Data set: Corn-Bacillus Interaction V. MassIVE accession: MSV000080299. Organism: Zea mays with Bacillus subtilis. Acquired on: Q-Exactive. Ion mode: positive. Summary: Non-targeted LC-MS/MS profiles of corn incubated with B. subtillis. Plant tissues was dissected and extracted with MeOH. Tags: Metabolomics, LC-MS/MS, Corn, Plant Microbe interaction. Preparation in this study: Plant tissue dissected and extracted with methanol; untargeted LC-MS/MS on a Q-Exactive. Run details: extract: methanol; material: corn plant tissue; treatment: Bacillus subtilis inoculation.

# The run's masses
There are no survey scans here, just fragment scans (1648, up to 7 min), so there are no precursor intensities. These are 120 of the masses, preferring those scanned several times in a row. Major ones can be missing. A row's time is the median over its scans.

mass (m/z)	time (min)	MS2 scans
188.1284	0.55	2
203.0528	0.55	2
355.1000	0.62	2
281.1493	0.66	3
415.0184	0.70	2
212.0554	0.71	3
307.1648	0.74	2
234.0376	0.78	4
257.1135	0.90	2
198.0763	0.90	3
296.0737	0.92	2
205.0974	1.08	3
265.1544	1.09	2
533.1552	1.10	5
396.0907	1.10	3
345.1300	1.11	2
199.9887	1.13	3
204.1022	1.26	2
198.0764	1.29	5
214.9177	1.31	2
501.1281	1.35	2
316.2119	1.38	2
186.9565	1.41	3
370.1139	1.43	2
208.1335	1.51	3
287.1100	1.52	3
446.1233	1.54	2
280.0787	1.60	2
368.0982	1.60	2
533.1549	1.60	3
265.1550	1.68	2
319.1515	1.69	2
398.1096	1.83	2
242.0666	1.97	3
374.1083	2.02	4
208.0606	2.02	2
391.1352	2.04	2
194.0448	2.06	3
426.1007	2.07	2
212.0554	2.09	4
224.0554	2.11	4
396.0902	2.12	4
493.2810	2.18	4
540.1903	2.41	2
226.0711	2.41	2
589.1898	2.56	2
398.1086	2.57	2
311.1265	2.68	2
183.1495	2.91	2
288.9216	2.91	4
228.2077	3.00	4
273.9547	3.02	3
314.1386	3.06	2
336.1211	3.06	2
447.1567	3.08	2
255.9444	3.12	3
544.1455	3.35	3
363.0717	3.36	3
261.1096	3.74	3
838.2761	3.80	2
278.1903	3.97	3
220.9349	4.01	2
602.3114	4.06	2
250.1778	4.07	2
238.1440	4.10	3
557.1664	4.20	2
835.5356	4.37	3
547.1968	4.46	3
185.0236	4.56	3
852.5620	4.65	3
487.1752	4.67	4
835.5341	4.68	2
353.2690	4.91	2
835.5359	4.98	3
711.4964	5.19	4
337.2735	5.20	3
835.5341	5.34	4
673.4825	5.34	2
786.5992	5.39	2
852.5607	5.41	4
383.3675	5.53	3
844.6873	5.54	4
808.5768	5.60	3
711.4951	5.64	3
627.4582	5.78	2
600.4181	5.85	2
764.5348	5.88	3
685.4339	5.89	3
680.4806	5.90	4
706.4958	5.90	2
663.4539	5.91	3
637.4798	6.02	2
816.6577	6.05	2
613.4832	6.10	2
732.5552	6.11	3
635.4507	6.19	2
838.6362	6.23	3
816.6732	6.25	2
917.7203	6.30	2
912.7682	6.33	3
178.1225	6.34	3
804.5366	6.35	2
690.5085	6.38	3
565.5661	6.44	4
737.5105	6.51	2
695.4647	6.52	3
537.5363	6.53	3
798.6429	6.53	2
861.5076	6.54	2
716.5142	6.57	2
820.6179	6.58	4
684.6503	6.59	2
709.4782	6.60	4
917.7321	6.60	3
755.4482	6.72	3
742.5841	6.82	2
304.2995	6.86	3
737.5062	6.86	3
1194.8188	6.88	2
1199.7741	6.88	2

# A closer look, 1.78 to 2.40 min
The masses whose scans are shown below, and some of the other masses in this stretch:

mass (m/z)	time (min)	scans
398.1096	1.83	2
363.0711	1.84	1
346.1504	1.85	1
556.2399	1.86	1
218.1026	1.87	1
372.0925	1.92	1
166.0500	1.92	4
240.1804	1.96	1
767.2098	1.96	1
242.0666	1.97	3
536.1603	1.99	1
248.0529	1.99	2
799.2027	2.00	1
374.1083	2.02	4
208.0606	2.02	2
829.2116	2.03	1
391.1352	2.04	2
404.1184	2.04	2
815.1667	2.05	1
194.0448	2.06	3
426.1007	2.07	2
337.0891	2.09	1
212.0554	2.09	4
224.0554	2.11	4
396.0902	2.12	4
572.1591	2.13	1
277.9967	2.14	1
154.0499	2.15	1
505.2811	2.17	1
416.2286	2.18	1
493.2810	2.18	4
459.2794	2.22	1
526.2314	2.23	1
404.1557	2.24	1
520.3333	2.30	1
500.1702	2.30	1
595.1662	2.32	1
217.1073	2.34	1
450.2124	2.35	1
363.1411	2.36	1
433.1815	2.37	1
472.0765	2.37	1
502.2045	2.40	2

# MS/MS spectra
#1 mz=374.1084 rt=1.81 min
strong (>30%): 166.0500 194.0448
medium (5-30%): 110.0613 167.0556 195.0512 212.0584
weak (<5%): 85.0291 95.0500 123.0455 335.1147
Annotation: [M+H]+ of C15H19NO10. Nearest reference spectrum DIMBOA + O-Hex, C1(=O)C(OC2OC(CO)C(O)C(O)C2O)Oc2cc(OC)ccc2N1O; the fit is partial, so an isomer is as likely.
Fragment ions:
  m/z 85.0291 C4H5O2+
  m/z 95.0500 C6H7O+
  m/z 166.0500 C8H8NO3+
  m/z 194.0448 C9H8NO4+ (loss of C6H12O6)

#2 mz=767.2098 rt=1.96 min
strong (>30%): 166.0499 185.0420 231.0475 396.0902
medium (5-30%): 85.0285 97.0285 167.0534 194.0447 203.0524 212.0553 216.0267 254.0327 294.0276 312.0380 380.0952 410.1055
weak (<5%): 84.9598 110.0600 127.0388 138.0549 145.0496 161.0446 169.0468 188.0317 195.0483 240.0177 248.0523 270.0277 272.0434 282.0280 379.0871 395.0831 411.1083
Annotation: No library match. No formula scored well. Fragments with one fitting formula: 97.0285 C5H5O2+, 85.0285 C4H5O2+.

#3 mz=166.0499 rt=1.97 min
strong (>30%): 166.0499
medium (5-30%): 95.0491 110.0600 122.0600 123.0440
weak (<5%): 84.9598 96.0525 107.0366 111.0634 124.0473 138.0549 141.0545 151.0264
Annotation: [M+H]+ of C8H7NO3. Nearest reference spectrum Coixol, COc1ccc2[nH]c(=O)oc2c1; the fit is partial, so an isomer is as likely. (Organoheterocyclic compounds > Benzoxazoles).
Fragment ions:
  m/z 95.0491 C6H7O+ (loss of C2HNO2)
  m/z 110.0600 C6H8NO+ (loss of C2O2)
  m/z 122.0600 C7H8NO+ (loss of CO2)
  m/z 123.0440 C7H7O2+ (loss of HNCO)
  m/z 138.0549 C7H8NO2+ (loss of CO)
  m/z 151.0264 C7H5NO3+•
  m/z 166.0499 C8H8NO3+ (precursor)

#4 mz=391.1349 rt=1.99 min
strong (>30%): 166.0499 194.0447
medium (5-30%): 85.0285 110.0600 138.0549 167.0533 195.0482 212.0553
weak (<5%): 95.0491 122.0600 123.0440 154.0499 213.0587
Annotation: Appears at about the same time as scan 1, and the two masses fit one molecule, C15H19NO10, as [M+H]+ there and [M+NH4]+ here. [M+NH4]+ of C15H19NO10: DIMBOA + O-Hex, COc1ccc2c(c1)OC(OC1OC(CO)C(O)C(O)C1O)C(=O)N2O, or an isomer much like it. (p = 0.90). Likely class: Organooxygen compounds.
Fragment ions:
  m/z 85.0285 C4H5O2+
  m/z 110.0600 C6H8NO+
  m/z 123.0440 C7H7O2+
  m/z 138.0549 C7H8NO2+
  m/z 154.0499 C7H8NO3+
  m/z 166.0499 C8H8NO3+
  m/z 194.0447 C9H8NO4+ (loss of C6H15NO6)
  m/z 212.0553 C9H10NO5+ (loss of C6H13NO5)

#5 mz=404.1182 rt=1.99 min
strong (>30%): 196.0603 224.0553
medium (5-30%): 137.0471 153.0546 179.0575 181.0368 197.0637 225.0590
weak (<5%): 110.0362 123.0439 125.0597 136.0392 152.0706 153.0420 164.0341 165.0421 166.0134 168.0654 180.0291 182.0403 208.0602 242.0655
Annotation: [M+H]+ of C16H21NO11; a weak lead is COc1ccc2c(c1OC)OC(OC1OC(CO)C(O)C(O)C1O)C(=O)N2O or something close to it. (p = 0.58). Likely class: Organooxygen compounds.
Fragment ions:
  m/z 137.0471 C7H7NO2+•
  m/z 153.0546 C8H9O3+
  m/z 181.0368 C8H7NO4+•
  m/z 196.0603 C9H10NO4+
  m/z 224.0553 C10H10NO5+ (loss of C6H12O6)

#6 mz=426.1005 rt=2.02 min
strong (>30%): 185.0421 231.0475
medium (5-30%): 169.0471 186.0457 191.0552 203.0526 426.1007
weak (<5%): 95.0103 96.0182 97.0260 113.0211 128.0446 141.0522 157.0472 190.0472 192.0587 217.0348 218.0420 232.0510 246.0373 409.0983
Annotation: Elutes with scan 5, and the two masses fit one molecule, C16H21NO11, as [M+H]+ there and [M+Na]+ here. The ion is then C16H21NNaO11+.
Fragment ions:
  m/z 141.0522 C5H10NaO3+
  m/z 169.0471 C6H10NaO4+
  m/z 185.0421 C6H10NaO5+
  m/z 191.0552 C7H11O6+
  m/z 203.0526 C6H12NaO6+
  m/z 231.0475 C7H12NaO7+ (loss of C9H9NO4)
  m/z 246.0373 C10H9NNaO5+ (loss of C6H12O6)
  m/z 426.1007 C16H21NNaO11+ (precursor)
Ranked candidates for C16H21NO11 [M+Na]+:
  COc1ccc2c(c1OC)OC(OC1OC(CO)C(O)C(O)C1O)C(=O)N2O: 0.46
  COc1ccc2c(c1)OC(O)(C1(O)C(O)OC(CO)C(O)C1O)C(=O)N2OC: 0.05
  COc1cc2c(cc1OC)N(O)C(=O)C(OC1OC(CO)C(O)C(O)C1O)O2 (in silico): 0.04
  COc1c(CO)ccc2c1OC(OC1OC(CO)C(O)C(O)C1O)C(=O)N2O: 0.04
  none of these: 0.41

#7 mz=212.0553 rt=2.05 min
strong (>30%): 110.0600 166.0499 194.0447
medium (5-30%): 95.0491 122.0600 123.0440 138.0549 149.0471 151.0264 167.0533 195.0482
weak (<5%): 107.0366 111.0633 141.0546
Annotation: Ion formula C9H10NO5+; adduct and structure open. (p = 1.00). Likely class: Benzoxazines.
Fragment ions:
  m/z 95.0491 C6H7O+ (loss of C3H3NO4)
  m/z 110.0600 C6H8NO+ (loss of C3H2O4)
  m/z 122.0600 C7H8NO+ (loss of C2H2O4)
  m/z 123.0440 C7H7O2+ (loss of C2H3NO3)
  m/z 138.0549 C7H8NO2+ (loss of C2H2O3)
  m/z 166.0499 C8H8NO3+ (loss of CH2O2)
  m/z 194.0447 C9H8NO4+ (loss of H2O)

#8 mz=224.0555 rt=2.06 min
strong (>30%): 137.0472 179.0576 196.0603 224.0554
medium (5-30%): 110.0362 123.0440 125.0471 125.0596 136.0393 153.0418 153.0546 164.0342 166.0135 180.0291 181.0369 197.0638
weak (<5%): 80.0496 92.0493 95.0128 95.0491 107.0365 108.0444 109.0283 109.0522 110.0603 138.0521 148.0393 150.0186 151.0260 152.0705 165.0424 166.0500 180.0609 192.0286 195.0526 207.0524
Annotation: Ion formula C10H10NO5+; adduct and structure open. (p = 1.00).
Fragment ions:
  m/z 80.0496 C5H6N+ (loss of C5H4O5)
  m/z 108.0444 C6H6NO+ (loss of C4H4O4)
  m/z 110.0362 C6H6O2+•
  m/z 123.0440 C7H7O2+ (loss of C3H3NO3)
  m/z 125.0596 C7H9O2+ (loss of C3HNO3)
  m/z 136.0393 C7H6NO2+ (loss of C3H4O3)
  m/z 137.0472 C7H7NO2+•
  m/z 148.0393 C8H6NO2+ (loss of C2H4O3)
  m/z 153.0418 C7H7NO3+•
  m/z 153.0546 C8H9O3+ (loss of C2HNO2)
  m/z 164.0342 C8H6NO3+ (loss of C2H4O2)
  m/z 166.0135 C7H4NO4+ (loss of C3H6O)
  m/z 166.0500 C8H8NO3+ (loss of C2H2O2)
  m/z 179.0576 C9H9NO3+•
  m/z 180.0291 C8H6NO4+ (loss of C2H4O)
  m/z 181.0369 C8H7NO4+•
  m/z 196.0603 C9H10NO4+ (loss of CO)
  m/z 224.0554 C10H10NO5+ (precursor)

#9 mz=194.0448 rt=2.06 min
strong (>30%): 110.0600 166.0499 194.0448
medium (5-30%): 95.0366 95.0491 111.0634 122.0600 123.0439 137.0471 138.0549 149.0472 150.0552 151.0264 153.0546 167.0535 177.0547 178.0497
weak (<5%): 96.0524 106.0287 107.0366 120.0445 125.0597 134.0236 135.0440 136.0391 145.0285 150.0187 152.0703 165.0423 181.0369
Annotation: Ion formula C9H8NO4+; adduct and structure open. (p = 1.00).
Fragment ions:
  m/z 95.0491 C6H7O+ (loss of C3HNO3)
  m/z 110.0600 C6H8NO+ (loss of C3O3)
  m/z 122.0600 C7H8NO+ (loss of C2O3)
  m/z 123.0439 C7H7O2+ (loss of C2HNO2)
  m/z 135.0440 C8H7O2+ (loss of CHNO2)
  m/z 138.0549 C7H8NO2+ (loss of C2O2)
  m/z 149.0472 C8H7NO2+•
  m/z 150.0552 C8H8NO2+ (loss of CO2)
  m/z 151.0264 C7H5NO3+•
  m/z 166.0499 C8H8NO3+ (loss of CO)
  m/z 194.0448 C9H8NO4+ (precursor)

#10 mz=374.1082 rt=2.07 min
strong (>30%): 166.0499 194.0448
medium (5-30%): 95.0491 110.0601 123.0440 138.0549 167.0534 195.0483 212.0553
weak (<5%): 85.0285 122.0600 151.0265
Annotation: Appears at about the same time as scan 4, and the two masses fit one molecule, C15H19NO10, as [M+NH4]+ there and [M+H]+ here. C15H19NO10, [M+H]+: DIMBOA + O-Hex or an isomer (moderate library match). COc1ccc2c(c1)OC(OC1OC(CO)C(O)C(O)C1O)C(=O)N2O. (Organooxygen compounds).
Fragment ions:
  m/z 85.0285 C4H5O2+
  m/z 95.0491 C6H7O+
  m/z 110.0601 C6H8NO+
  m/z 122.0600 C7H8NO+
  m/z 138.0549 C7H8NO2+
  m/z 166.0499 C8H8NO3+
  m/z 194.0448 C9H8NO4+ (loss of C6H12O6)
  m/z 212.0553 C9H10NO5+ (loss of C6H10O5)

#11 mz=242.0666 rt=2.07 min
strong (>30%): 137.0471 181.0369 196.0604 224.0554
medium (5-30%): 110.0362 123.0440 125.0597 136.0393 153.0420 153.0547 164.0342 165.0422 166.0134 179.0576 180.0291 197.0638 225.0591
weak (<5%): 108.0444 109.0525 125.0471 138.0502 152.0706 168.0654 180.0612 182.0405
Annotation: Ion formula C10H12NO6+; adduct and structure open. (p = 1.00).
Fragment ions:
  m/z 123.0440 C7H7O2+ (loss of C3H5NO4)
  m/z 125.0597 C7H9O2+ (loss of C3H3NO4)
  m/z 136.0393 C7H6NO2+ (loss of C3H6O4)
  m/z 137.0471 C7H7NO2+•
  m/z 152.0706 C8H10NO2+ (loss of C2H2O4)
  m/z 153.0547 C8H9O3+ (loss of C2H3NO3)
  m/z 164.0342 C8H6NO3+ (loss of C2H6O3)
  m/z 166.0134 C7H4NO4+ (loss of C3H8O2)
  m/z 168.0654 C8H10NO3+ (loss of C2H2O3)
  m/z 179.0576 C9H9NO3+•
  m/z 180.0291 C8H6NO4+ (loss of C2H6O2)
  m/z 181.0369 C8H7NO4+•
  m/z 196.0604 C9H10NO4+ (loss of CH2O2)
  m/z 224.0554 C10H10NO5+ (loss of H2O)

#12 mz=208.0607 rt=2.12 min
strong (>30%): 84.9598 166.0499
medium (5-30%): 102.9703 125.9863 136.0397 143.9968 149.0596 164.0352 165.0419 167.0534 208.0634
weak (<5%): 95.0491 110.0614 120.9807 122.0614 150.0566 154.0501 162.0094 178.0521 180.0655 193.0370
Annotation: Ion formula C10H10NO4+; adduct and structure open. Possibly formed in the source. (p = 0.98).
Fragment ions:
  m/z 95.0491 C6H7O+ (loss of C4H3NO3)
  m/z 136.0397 C7H6NO2+ (loss of C3H4O2)
  m/z 149.0596 C9H9O2+ (loss of CHNO2)
  m/z 154.0501 C7H8NO3+ (loss of C3H2O)
  m/z 164.0352 C8H6NO3+ (loss of C2H4O)
  m/z 166.0499 C8H8NO3+ (loss of C2H2O)

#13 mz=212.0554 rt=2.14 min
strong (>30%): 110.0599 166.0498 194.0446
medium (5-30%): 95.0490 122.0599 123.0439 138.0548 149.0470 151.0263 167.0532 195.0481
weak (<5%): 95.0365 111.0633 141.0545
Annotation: Ion formula C9H10NO5+; adduct and structure open. (p = 1.00). Likely class: Benzoxazines.
Fragment ions:
  m/z 95.0490 C6H7O+ (loss of C3H3NO4)
  m/z 110.0599 C6H8NO+ (loss of C3H2O4)
  m/z 122.0599 C7H8NO+ (loss of C2H2O4)
  m/z 123.0439 C7H7O2+ (loss of C2H3NO3)
  m/z 138.0548 C7H8NO2+ (loss of C2H2O3)
  m/z 166.0498 C8H8NO3+ (loss of CH2O2)
  m/z 194.0446 C9H8NO4+ (loss of H2O)

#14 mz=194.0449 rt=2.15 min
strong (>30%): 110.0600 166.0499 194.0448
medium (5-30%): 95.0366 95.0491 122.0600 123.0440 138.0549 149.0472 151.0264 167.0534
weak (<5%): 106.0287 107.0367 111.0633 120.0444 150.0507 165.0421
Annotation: Ion formula C9H8NO4+; adduct and structure open. (p = 1.00).
Fragment ions:
  m/z 95.0491 C6H7O+ (loss of C3HNO3)
  m/z 110.0600 C6H8NO+ (loss of C3O3)
  m/z 122.0600 C7H8NO+ (loss of C2O3)
  m/z 123.0440 C7H7O2+ (loss of C2HNO2)
  m/z 138.0549 C7H8NO2+ (loss of C2O2)
  m/z 149.0472 C8H7NO2+•
  m/z 166.0499 C8H8NO3+ (loss of CO)
  m/z 194.0448 C9H8NO4+ (precursor)

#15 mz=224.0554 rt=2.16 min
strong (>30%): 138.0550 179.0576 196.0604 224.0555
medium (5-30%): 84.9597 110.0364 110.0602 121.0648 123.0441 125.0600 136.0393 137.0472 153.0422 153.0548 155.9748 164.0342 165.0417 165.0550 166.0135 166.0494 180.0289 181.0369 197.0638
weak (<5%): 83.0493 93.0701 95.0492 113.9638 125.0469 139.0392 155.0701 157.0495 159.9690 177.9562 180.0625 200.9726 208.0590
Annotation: Ion formula C10H10NO5+; adduct and structure open. (p = 0.99).
Fragment ions:
  m/z 93.0701 C7H9+ (loss of C3HNO5)
  m/z 110.0602 C6H8NO+ (loss of C4H2O4)
  m/z 121.0648 C8H9O+ (loss of C2HNO4)
  m/z 123.0441 C7H7O2+ (loss of C3H3NO3)
  m/z 125.0600 C7H9O2+ (loss of C3HNO3)
  m/z 136.0393 C7H6NO2+ (loss of C3H4O3)
  m/z 137.0472 C7H7NO2+•
  m/z 138.0550 C7H8NO2+ (loss of C3H2O3)
  m/z 153.0548 C8H9O3+ (loss of C2HNO2)
  m/z 164.0342 C8H6NO3+ (loss of C2H4O2)
  m/z 165.0550 C9H9O3+ (loss of CHNO2)
  m/z 166.0135 C7H4NO4+ (loss of C3H6O)
  m/z 166.0494 C8H8NO3+ (loss of C2H2O2)
  m/z 179.0576 C9H9NO3+•
  m/z 180.0289 C8H6NO4+ (loss of C2H4O)
  m/z 181.0369 C8H7NO4+•
  m/z 196.0604 C9H10NO4+ (loss of CO)
  m/z 224.0555 C10H10NO5+ (precursor)

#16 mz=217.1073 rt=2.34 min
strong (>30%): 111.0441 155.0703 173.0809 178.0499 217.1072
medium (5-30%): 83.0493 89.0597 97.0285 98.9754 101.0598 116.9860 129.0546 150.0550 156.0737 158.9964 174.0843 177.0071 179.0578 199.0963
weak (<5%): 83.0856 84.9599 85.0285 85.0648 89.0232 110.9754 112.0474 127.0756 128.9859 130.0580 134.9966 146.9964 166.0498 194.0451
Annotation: Tentatively Lactone G (AA-DEG), O=C1CCCCC(=O)OCCOCCO1 (C10H16O5, [M+H]+). (p = 0.61).
Fragment ions:
  m/z 83.0493 C5H7O+ (loss of C5H10O4)
  m/z 89.0597 C4H9O2+ (loss of C6H8O3)
  m/z 97.0285 C5H5O2+ (loss of C5H12O3)
  m/z 101.0598 C5H9O2+ (loss of C5H8O3)
  m/z 111.0441 C6H7O2+ (loss of C4H10O3)
  m/z 127.0756 C7H11O2+ (loss of C3H6O3)
  m/z 129.0546 C6H9O3+ (loss of C4H8O2)
  m/z 155.0703 C8H11O3+ (loss of C2H6O2)
  m/z 173.0809 C8H13O4+ (loss of C2H4O)
  m/z 199.0963 C10H15O4+ (loss of H2O)
  m/z 217.1072 C10H17O5+ (precursor)
Ranked candidates for C10H16O5 [M+H]+:
  Lactone G (AA-DEG), O=C1CCCCC(=O)OCCOCCO1: 0.61
  none of these: 0.39

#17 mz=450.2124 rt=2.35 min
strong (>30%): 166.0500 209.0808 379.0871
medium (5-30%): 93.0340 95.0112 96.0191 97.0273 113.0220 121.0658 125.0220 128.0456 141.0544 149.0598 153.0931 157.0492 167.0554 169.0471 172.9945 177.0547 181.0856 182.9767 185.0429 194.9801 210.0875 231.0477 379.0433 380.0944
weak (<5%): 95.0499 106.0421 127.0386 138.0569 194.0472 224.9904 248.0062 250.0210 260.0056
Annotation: Best ion formula, uncertain: C23H32NO8+.

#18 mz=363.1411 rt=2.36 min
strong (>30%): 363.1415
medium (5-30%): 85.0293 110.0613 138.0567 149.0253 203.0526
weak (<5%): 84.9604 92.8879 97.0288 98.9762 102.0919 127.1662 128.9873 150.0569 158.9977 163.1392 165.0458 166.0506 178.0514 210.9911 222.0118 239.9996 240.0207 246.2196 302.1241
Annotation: Likely formula C17H24O7 ([M+Na]+, ion C17H24NaO7+). A better scan would help confirm this. (p = 0.90).
Fragment ions:
  m/z 85.0293 C4H5O2+
  m/z 97.0288 C5H5O2+
  m/z 203.0526 C6H12NaO6+ (loss of C11H12O)
  m/z 363.1415 C17H24NaO7+ (precursor)

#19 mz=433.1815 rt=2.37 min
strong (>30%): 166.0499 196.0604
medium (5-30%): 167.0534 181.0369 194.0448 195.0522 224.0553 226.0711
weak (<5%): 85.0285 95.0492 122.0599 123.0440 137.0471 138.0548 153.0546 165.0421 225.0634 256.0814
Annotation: Likely formula C18H25NO10 ([M+NH4]+, ion C18H29N2O10+). (p = 0.81).
Fragment ions:
  m/z 123.0440 C7H7O2+
  m/z 153.0546 C8H9O3+
  m/z 166.0499 C8H8NO3+
  m/z 194.0448 C9H8NO4+
  m/z 196.0604 C9H10NO4+
  m/z 224.0553 C10H10NO5+
  m/z 226.0711 C10H12NO5+

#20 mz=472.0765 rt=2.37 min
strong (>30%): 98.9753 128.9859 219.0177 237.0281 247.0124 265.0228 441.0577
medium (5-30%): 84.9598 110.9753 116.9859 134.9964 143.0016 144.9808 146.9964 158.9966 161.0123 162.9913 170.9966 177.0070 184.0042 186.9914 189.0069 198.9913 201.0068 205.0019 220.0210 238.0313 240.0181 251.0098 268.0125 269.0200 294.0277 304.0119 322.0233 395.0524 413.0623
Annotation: Likely metal adduct ion. (p = 0.78)

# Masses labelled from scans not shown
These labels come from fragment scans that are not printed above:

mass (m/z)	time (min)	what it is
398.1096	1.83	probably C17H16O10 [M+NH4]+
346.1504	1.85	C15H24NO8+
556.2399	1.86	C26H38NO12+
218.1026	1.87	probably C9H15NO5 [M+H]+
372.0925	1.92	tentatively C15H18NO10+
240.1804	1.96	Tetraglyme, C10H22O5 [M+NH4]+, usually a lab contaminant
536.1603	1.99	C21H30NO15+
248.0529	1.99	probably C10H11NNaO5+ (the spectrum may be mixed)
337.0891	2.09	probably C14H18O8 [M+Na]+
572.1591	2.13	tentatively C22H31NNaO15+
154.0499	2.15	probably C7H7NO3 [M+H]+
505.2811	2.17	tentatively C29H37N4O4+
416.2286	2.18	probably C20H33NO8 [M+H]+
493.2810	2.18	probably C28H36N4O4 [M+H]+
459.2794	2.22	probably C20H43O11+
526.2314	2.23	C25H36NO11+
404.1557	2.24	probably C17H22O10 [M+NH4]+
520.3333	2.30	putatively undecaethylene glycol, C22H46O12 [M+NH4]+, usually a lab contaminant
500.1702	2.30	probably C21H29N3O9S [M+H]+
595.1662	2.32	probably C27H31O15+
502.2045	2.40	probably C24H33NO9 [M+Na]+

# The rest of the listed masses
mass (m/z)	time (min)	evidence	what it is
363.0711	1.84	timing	probably [M+H-H2O]+ of the molecule that gives 398.1096 (C17H16O10)
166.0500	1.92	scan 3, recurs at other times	tentatively Coixol or an isomer, C8H7NO3 [M+H]+ (perhaps background, or a peak's tail)
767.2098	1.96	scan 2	unknown
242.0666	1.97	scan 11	C10H12NO6+
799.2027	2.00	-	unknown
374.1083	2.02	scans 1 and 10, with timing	probably [M+H]+ of the molecule that gives 391.1352 (DIMBOA + O-Hex or an isomer)
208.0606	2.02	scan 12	probably C10H10NO4+
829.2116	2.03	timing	probably [2M+Na]+ of the molecule that gives 404.1184 (C16H21NO11)
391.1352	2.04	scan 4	DIMBOA + O-Hex or an isomer, C15H19NO10 [M+NH4]+
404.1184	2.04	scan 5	tentatively COc1ccc2c(c1OC)OC(OC1OC(CO)C(O)C(O)C1O)C(=O)N2O or an isomer, C16H21NO11 [M+H]+
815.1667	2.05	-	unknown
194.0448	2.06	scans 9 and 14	C9H8NO4+
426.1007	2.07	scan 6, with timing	probably [M+Na]+ of the molecule that gives 404.1184 (C16H21NO11)
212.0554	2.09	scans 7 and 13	C9H10NO5+
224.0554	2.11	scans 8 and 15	C10H10NO5+
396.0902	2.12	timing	probably [M+Na]+ of the molecule that gives 391.1352 (DIMBOA + O-Hex or an isomer)
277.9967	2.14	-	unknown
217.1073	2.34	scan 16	tentatively Lactone G (AA-DEG), C10H16O5 [M+H]+, usually a lab contaminant
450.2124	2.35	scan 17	tentatively C23H32NO8+
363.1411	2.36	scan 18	probably C17H24O7 [M+Na]+
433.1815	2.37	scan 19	probably C18H25NO10 [M+NH4]+
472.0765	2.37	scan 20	probably a metal adduct ion

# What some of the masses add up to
- At 1.83 min, 2 masses probably come from one molecule, C17H16O10: 398.1096 [M+NH4]+ and 363.0711 [M+H-H2O]+.
- At 2.04 min, 3 masses probably come from one molecule, DIMBOA + O-Hex or an isomer (C15H19NO10): 391.1352 [M+NH4]+, 374.1083 [M+H]+ and 396.0902 [M+Na]+.
- At 2.04 min, 3 masses probably come from one molecule, tentatively COc1ccc2c(c1OC)OC(OC1OC(CO)C(O)C(O)C1O)C(=O)N2O or an isomer (C16H21NO11): 404.1184 [M+H]+, 426.1007 [M+Na]+ and 829.2116 [2M+Na]+.